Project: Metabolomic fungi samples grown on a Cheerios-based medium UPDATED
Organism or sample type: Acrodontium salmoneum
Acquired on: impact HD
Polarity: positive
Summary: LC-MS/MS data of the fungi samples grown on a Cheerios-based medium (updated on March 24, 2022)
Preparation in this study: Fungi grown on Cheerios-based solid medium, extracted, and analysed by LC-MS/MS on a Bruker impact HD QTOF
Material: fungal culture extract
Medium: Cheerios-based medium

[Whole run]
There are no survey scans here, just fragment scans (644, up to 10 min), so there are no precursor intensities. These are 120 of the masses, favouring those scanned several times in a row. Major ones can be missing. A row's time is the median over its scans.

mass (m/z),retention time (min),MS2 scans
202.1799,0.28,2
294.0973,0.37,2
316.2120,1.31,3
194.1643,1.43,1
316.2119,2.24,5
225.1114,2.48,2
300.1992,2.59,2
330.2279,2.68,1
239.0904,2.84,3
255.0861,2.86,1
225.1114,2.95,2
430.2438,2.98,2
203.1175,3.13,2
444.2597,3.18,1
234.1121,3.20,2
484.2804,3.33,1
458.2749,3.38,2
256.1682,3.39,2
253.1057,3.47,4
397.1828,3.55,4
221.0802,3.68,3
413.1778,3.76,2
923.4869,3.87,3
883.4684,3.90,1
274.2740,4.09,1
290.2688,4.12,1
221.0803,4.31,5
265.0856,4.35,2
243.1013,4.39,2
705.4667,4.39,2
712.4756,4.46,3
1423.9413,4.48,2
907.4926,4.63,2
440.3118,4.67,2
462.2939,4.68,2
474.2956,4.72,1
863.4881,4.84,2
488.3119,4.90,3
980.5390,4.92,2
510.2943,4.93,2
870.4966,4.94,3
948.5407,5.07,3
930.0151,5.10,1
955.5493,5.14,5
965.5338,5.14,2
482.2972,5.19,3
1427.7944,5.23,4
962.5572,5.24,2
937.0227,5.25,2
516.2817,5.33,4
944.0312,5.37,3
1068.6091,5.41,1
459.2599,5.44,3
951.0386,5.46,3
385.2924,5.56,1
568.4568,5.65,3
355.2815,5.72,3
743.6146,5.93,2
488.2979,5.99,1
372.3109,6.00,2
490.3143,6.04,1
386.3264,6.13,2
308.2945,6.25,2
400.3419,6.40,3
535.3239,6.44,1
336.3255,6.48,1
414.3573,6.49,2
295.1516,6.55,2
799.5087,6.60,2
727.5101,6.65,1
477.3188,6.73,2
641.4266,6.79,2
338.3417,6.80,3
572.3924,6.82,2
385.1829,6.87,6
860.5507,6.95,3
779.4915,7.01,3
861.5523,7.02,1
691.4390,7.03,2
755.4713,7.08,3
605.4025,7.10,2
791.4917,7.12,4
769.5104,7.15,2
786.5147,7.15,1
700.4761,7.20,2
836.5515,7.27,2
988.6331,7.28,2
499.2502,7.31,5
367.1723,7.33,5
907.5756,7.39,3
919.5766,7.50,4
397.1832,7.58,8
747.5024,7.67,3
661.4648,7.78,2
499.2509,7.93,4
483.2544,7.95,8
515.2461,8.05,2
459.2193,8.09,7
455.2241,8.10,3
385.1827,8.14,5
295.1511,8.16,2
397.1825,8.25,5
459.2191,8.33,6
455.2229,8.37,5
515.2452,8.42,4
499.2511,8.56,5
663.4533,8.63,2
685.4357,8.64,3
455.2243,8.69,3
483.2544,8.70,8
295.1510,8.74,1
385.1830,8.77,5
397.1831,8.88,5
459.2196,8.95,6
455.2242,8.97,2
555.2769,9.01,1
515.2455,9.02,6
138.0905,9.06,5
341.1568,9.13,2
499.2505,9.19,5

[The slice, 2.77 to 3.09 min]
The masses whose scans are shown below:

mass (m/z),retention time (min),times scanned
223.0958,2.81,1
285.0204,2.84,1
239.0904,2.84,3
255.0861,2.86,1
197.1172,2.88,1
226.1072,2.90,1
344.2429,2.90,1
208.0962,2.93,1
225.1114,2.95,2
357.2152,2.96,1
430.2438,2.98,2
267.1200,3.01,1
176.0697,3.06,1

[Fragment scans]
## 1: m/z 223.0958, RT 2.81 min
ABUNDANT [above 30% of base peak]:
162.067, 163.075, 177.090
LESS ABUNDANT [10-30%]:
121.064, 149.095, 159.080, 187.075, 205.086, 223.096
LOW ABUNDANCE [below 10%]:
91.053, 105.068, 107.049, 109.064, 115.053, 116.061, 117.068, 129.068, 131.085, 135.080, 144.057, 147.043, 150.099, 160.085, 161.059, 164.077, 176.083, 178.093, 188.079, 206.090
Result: Ion formula C12H15O4+; adduct and structure open. Confidence 0.92.
Annotated peaks:
  91.053 C7H7+
  107.049 C7H7O+
  109.064 C7H9O+
  121.064 C8H9O+
  131.085 C10H11+ (loss of C2H4O4)
  135.080 C9H11O+ (loss of C3H4O3)
  149.095 C10H13O+ (loss of C2H2O3)
  159.080 C11H11O+ (loss of CH2O2 + H2O)
  161.059 C10H9O2+ (loss of C2H6O2)
  162.067 C10H10O2+•
  163.075 C10H11O2+ (loss of C2H4O2)
  177.090 C11H13O2+ (loss of CH2O2)
  187.075 C12H11O2+ (loss of 2 H2O)
  205.086 C12H13O3+ (loss of H2O)
  223.096 C12H15O4+ (precursor)

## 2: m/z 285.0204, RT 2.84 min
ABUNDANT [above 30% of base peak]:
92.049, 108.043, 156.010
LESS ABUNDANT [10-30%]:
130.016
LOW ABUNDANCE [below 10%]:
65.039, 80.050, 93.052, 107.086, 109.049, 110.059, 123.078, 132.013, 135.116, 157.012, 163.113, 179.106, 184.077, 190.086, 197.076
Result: Putatively Sulfachloropyridazine (C10H9ClN4O2S, [M+H]+): Nc1ccc(S(=O)(=O)Nc2ccc(Cl)nn2)cc1. (Benzenoids > Benzene and substituted derivatives).
Annotated peaks:
  65.039 C5H5+
  80.050 C5H6N+
  92.049 C6H6N+ (*c1ccc(N)cc1)
  108.043 C6H6NO+
  110.059 C6H8NO+
  130.016 C4H5ClN3+ (*Nc1ccc(Cl)nn1)
  156.010 C6H6NO2S+ (*S(=O)(=O)c1ccc(N)cc1)

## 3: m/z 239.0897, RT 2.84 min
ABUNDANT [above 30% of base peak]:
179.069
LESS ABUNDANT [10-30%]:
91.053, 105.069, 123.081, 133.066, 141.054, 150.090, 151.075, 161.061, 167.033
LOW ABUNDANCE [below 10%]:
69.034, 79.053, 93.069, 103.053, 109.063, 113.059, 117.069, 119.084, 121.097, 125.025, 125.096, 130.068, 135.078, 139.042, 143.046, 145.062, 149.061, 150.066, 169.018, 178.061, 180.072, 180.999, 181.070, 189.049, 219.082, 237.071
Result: Low-mass fragments fit 151.075 C9H11O2+, 141.054 C7H9O3+, 105.069 C8H9+, 91.053 C7H7+. Formula: undetermined. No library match.

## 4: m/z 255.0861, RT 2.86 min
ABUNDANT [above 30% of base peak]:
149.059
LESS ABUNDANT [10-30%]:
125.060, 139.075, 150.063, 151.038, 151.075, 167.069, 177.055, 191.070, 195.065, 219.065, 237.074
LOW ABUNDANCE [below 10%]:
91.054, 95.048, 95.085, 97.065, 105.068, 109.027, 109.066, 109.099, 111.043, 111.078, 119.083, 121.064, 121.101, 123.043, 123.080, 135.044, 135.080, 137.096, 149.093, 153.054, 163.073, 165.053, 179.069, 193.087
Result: Likely formula C12H14O6 ([M+H]+, ion C12H15O6+). Confidence 0.89.
Annotated peaks:
  91.054 C7H7+
  97.065 C6H9O+
  121.064 C8H9O+
  121.101 C9H13+
  135.080 C9H11O+
  137.096 C9H13O+
  139.075 C8H11O2+
  149.059 C9H9O2+
  151.038 C8H7O3+
  151.075 C9H11O2+
  153.054 C8H9O3+
  165.053 C9H9O3+ (loss of C3H6O3)
  167.069 C9H11O3+ (loss of C3H4O3)
  179.069 C10H11O3+ (loss of C2H4O3)
  191.070 C11H11O3+ (loss of CH2O2 + H2O)
  195.065 C10H11O4+ (loss of C2H4O2)
  219.065 C12H11O4+ (loss of 2 H2O)
  237.074 C12H13O5+ (loss of H2O)

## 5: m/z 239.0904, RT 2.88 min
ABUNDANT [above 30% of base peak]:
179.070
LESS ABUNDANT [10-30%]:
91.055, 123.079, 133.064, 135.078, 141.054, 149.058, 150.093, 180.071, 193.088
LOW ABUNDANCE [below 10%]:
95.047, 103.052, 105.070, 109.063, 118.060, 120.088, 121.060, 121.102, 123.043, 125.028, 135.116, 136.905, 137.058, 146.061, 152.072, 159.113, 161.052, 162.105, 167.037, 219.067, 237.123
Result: Best ion formula, uncertain: C12H15O5+. Confidence 0.80.
Annotated peaks:
  91.055 C7H7+
  105.070 C8H9+
  133.064 C9H9O+
  141.054 C7H9O3+ (loss of C5H6O2)
  149.058 C9H9O2+ (loss of C3H6O3)
  179.070 C10H11O3+ (loss of C2H4O2)

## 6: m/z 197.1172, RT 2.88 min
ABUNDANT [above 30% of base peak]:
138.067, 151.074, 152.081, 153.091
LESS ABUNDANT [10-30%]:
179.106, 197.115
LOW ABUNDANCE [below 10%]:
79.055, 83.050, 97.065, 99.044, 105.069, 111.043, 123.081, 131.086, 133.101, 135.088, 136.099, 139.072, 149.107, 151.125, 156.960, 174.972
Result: Likely formula C11H16O3 ([M+H]+, ion C11H17O3+). Confidence 0.95.
Annotated peaks:
  97.065 C6H9O+
  99.044 C5H7O2+ (loss of C6H10O)
  105.069 C8H9+ (loss of C3H8O3)
  111.043 C6H7O2+ (loss of C5H10O)
  138.067 C8H10O2+•
  151.074 C9H11O2+ (loss of C2H6O)
  153.091 C9H13O2+ (loss of C2H4O)
  179.106 C11H15O2+ (loss of H2O)
  197.115 C11H17O3+ (precursor)

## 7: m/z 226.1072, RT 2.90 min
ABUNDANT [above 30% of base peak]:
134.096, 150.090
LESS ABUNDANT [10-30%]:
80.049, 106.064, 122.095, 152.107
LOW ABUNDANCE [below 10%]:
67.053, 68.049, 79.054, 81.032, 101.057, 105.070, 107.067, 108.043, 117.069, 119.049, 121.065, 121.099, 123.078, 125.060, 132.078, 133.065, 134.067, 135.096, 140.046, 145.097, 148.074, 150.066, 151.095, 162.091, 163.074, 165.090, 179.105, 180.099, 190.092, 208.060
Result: Likely formula C11H15NO4 ([M+H]+, ion C11H16NO4+). Confidence 0.92.
Annotated peaks:
  80.049 C5H6N+
  105.070 C8H9+
  106.064 C7H8N+
  122.095 C8H12N+
  134.096 C9H12N+ (loss of C2H4O4)
  150.090 C9H12NO+ (loss of C2H4O3)
  152.107 C9H14NO+ (loss of C2H2O3)
  165.090 C10H13O2+ (loss of CH3NO2)
Possible structures for C11H15NO4 [M+H]+ (probability):
  O=C(O)CCCCn1cccc1C(=O)CO (in silico): 0.13
  other: 0.87

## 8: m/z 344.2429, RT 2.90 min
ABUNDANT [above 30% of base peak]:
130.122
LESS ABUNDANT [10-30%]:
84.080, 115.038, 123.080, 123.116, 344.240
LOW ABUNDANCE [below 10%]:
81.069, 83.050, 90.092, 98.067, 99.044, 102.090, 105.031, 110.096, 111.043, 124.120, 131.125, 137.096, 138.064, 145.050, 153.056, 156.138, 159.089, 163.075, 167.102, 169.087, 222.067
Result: Likely formula C18H33NO5 ([M+H]+, ion C18H34NO5+). Confidence 0.89.
Annotated peaks:
  81.069 C6H9+
  84.080 C5H10N+
  99.044 C5H7O2+
  102.090 C5H12NO+
  111.043 C6H7O2+
  115.038 C5H7O3+
  123.116 C9H15+
  130.122 C7H16NO+
  137.096 C9H13O+
  156.138 C9H18NO+
  344.240 C18H34NO5+ (precursor)

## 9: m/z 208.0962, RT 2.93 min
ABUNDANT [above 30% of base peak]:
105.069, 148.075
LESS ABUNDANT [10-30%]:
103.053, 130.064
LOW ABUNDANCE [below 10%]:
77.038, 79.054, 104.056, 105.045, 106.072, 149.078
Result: Likely formula C11H13NO3 ([M+H]+, ion C11H14NO3+). Confidence 0.89.
Annotated peaks:
  79.054 C6H7+
  103.053 C8H7+
  105.069 C8H9+
  130.064 C9H8N+ (loss of C2H6O3)
  148.075 C9H10NO+ (loss of C2H4O2)
Possible structures for C11H13NO3 [M+H]+ (probability):
  methyl 2-oxo-2-(2-phenylethylamino)acetate, COC(=O)C(=O)NCCc1ccccc1: 0.22
  3-oxo-3-(2-phenylethylamino)propanoic acid, O=C(O)CC(=O)NCCc1ccccc1 (in silico): 0.14
  other: 0.64

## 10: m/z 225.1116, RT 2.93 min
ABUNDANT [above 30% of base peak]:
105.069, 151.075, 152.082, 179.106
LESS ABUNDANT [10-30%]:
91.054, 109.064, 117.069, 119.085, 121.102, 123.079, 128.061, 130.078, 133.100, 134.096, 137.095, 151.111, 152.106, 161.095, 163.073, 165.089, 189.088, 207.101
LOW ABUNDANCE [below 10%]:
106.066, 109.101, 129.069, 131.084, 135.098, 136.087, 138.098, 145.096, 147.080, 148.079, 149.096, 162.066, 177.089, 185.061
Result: Likely formula C12H16O4 ([M+H]+, ion C12H17O4+). Confidence 0.89.
Annotated peaks:
  91.054 C7H7+
  105.069 C8H9+
  109.064 C7H9O+
  109.101 C8H13+
  117.069 C9H9+
  119.085 C9H11+
  128.061 C10H8+•
  129.069 C10H9+
  130.078 C10H10+•
  133.100 C10H13+ (loss of C2H4O4)
  137.095 C9H13O+ (loss of C3H4O3)
  147.080 C10H11O+ (loss of C2H6O3)
  149.096 C10H13O+ (loss of C2H4O3)
  151.075 C9H11O2+ (loss of C3H6O2)
  151.111 C10H15O+ (loss of C2H2O3)
  152.082 C9H12O2+•
  161.095 C11H13O+ (loss of CH2O2 + H2O)
  177.089 C11H13O2+ (loss of CH4O2)
  179.106 C11H15O2+ (loss of CH2O2)
  207.101 C12H15O3+ (loss of H2O)

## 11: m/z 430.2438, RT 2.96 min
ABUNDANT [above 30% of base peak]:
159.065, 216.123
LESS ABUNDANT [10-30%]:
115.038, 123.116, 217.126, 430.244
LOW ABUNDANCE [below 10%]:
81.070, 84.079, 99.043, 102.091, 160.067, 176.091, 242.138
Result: [M+H]+ of C21H35NO8, probably COC(=O)CCC(=O)OCCN1C(C)(C)CC(OC(=O)CCC(=O)OC)CC1(C)C. Confidence 0.78. Class: Carboxylic acids and derivatives.
Annotated peaks:
  99.043 C5H7O2+
  102.091 C5H12NO+
  115.038 C5H7O3+ (*C(=O)CCC(=O)OC)
  123.116 C9H15+
  159.065 C7H11O4+ (*CCOC(=O)CCC(=O)OC)
  216.123 C10H18NO4+
  242.138 C12H20NO4+
  430.244 C21H36NO8+ (precursor)
Possible structures for C21H35NO8 [M+H]+ (probability):
  COC(=O)CCC(=O)OCCN1C(C)(C)CC(OC(=O)CCC(=O)OC)CC1(C)C: 0.78
  other: 0.22

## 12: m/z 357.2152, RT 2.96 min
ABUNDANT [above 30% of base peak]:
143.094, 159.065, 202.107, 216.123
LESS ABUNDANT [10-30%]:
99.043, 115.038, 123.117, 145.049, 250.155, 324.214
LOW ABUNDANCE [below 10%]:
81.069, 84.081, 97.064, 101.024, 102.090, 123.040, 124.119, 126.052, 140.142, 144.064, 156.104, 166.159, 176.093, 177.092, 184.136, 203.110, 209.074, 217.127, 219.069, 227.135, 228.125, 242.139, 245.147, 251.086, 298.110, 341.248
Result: Likely magnesium adduct ion: MgC17H34N2O2Cl+. Confidence 0.51.

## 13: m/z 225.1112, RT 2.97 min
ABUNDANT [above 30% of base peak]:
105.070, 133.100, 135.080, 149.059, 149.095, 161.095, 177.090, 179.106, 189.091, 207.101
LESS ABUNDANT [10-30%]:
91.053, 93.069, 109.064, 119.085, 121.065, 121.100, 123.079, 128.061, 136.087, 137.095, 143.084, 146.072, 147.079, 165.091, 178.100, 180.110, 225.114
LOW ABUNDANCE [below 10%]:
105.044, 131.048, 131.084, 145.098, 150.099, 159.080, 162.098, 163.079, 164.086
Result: Likely formula C12H16O4 ([M+H]+, ion C12H17O4+). Confidence 0.98. Class: Azaphilones.
Annotated peaks:
  91.053 C7H7+
  93.069 C7H9+
  105.070 C8H9+
  109.064 C7H9O+
  119.085 C9H11+
  121.065 C8H9O+
  121.100 C9H13+
  128.061 C10H8+•
  131.048 C9H7O+
  131.084 C10H11+ (loss of C2H6O4)
  133.100 C10H13+ (loss of C2H4O4)
  135.080 C9H11O+ (loss of C3H6O3)
  136.087 C9H12O+•
  137.095 C9H13O+ (loss of C3H4O3)
  143.084 C11H11+
  146.072 C10H10O+•
  147.079 C10H11O+ (loss of C2H6O3)
  149.059 C9H9O2+ (loss of C3H8O2)
  149.095 C10H13O+ (loss of C2H4O3)
  159.080 C11H11O+
  161.095 C11H13O+ (loss of CH2O2 + H2O)
  177.090 C11H13O2+ (loss of CH4O2)
  179.106 C11H15O2+ (loss of CH2O2)
  207.101 C12H15O3+ (loss of H2O)

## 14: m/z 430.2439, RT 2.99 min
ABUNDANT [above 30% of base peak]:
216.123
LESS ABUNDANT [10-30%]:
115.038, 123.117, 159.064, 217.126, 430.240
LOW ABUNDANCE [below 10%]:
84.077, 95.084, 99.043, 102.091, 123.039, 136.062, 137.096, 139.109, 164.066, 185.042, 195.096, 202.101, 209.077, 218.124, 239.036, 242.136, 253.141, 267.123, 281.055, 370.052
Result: Ion formula C21H36NO8+; adduct and structure open.

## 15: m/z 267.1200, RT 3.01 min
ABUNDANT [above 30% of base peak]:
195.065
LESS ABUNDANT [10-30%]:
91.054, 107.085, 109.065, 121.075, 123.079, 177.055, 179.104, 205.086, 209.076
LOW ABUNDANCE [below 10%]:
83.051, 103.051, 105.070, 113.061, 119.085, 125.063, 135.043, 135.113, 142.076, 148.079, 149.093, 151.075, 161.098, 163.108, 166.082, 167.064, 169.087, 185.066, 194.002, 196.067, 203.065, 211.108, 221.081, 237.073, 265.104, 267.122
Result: Best ion formula, uncertain: C12H20NaO5+.

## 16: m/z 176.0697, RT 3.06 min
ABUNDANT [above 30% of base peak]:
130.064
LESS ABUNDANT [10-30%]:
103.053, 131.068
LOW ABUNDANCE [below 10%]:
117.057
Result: [M+H]+ of C10H9NO2, probably Indole-3-acetic acid, O=C(O)Cc1c[nH]c2ccccc12. Confidence 0.71. Class: Indoles and derivatives.
Annotated peaks:
  103.053 C8H7+ (loss of C2H3NO2)
  130.064 C9H8N+ indolylmethyl (quinolinium)
Possible structures for C10H9NO2 [M+H]+ (probability):
  Indole-3-acetic acid, O=C(O)Cc1c[nH]c2ccccc12: 0.71
  other: 0.29

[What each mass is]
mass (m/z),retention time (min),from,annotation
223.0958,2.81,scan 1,C12H15O4+
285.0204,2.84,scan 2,"putatively Sulfachloropyridazine, C10H9ClN4O2S [M+H]+, often an added standard"
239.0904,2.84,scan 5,tentatively C12H15O5+
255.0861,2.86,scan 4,probably C12H14O6 [M+H]+
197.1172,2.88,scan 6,probably C11H16O3 [M+H]+
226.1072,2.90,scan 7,probably C11H15NO4 [M+H]+
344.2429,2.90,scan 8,probably C18H33NO5 [M+H]+
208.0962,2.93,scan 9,probably C11H13NO3 [M+H]+
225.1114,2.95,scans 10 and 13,probably C12H16O4 [M+H]+
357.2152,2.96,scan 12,probably a magnesium adduct ion
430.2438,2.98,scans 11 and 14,"likely COC(=O)CCC(=O)OCCN1C(C)(C)CC(OC(=O)CCC(=O)OC)CC1(C)C, C21H35NO8 [M+H]+, usually a lab contaminant"
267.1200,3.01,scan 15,tentatively C12H20NaO5+
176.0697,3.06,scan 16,"likely Indole-3-acetic acid, C10H9NO2 [M+H]+"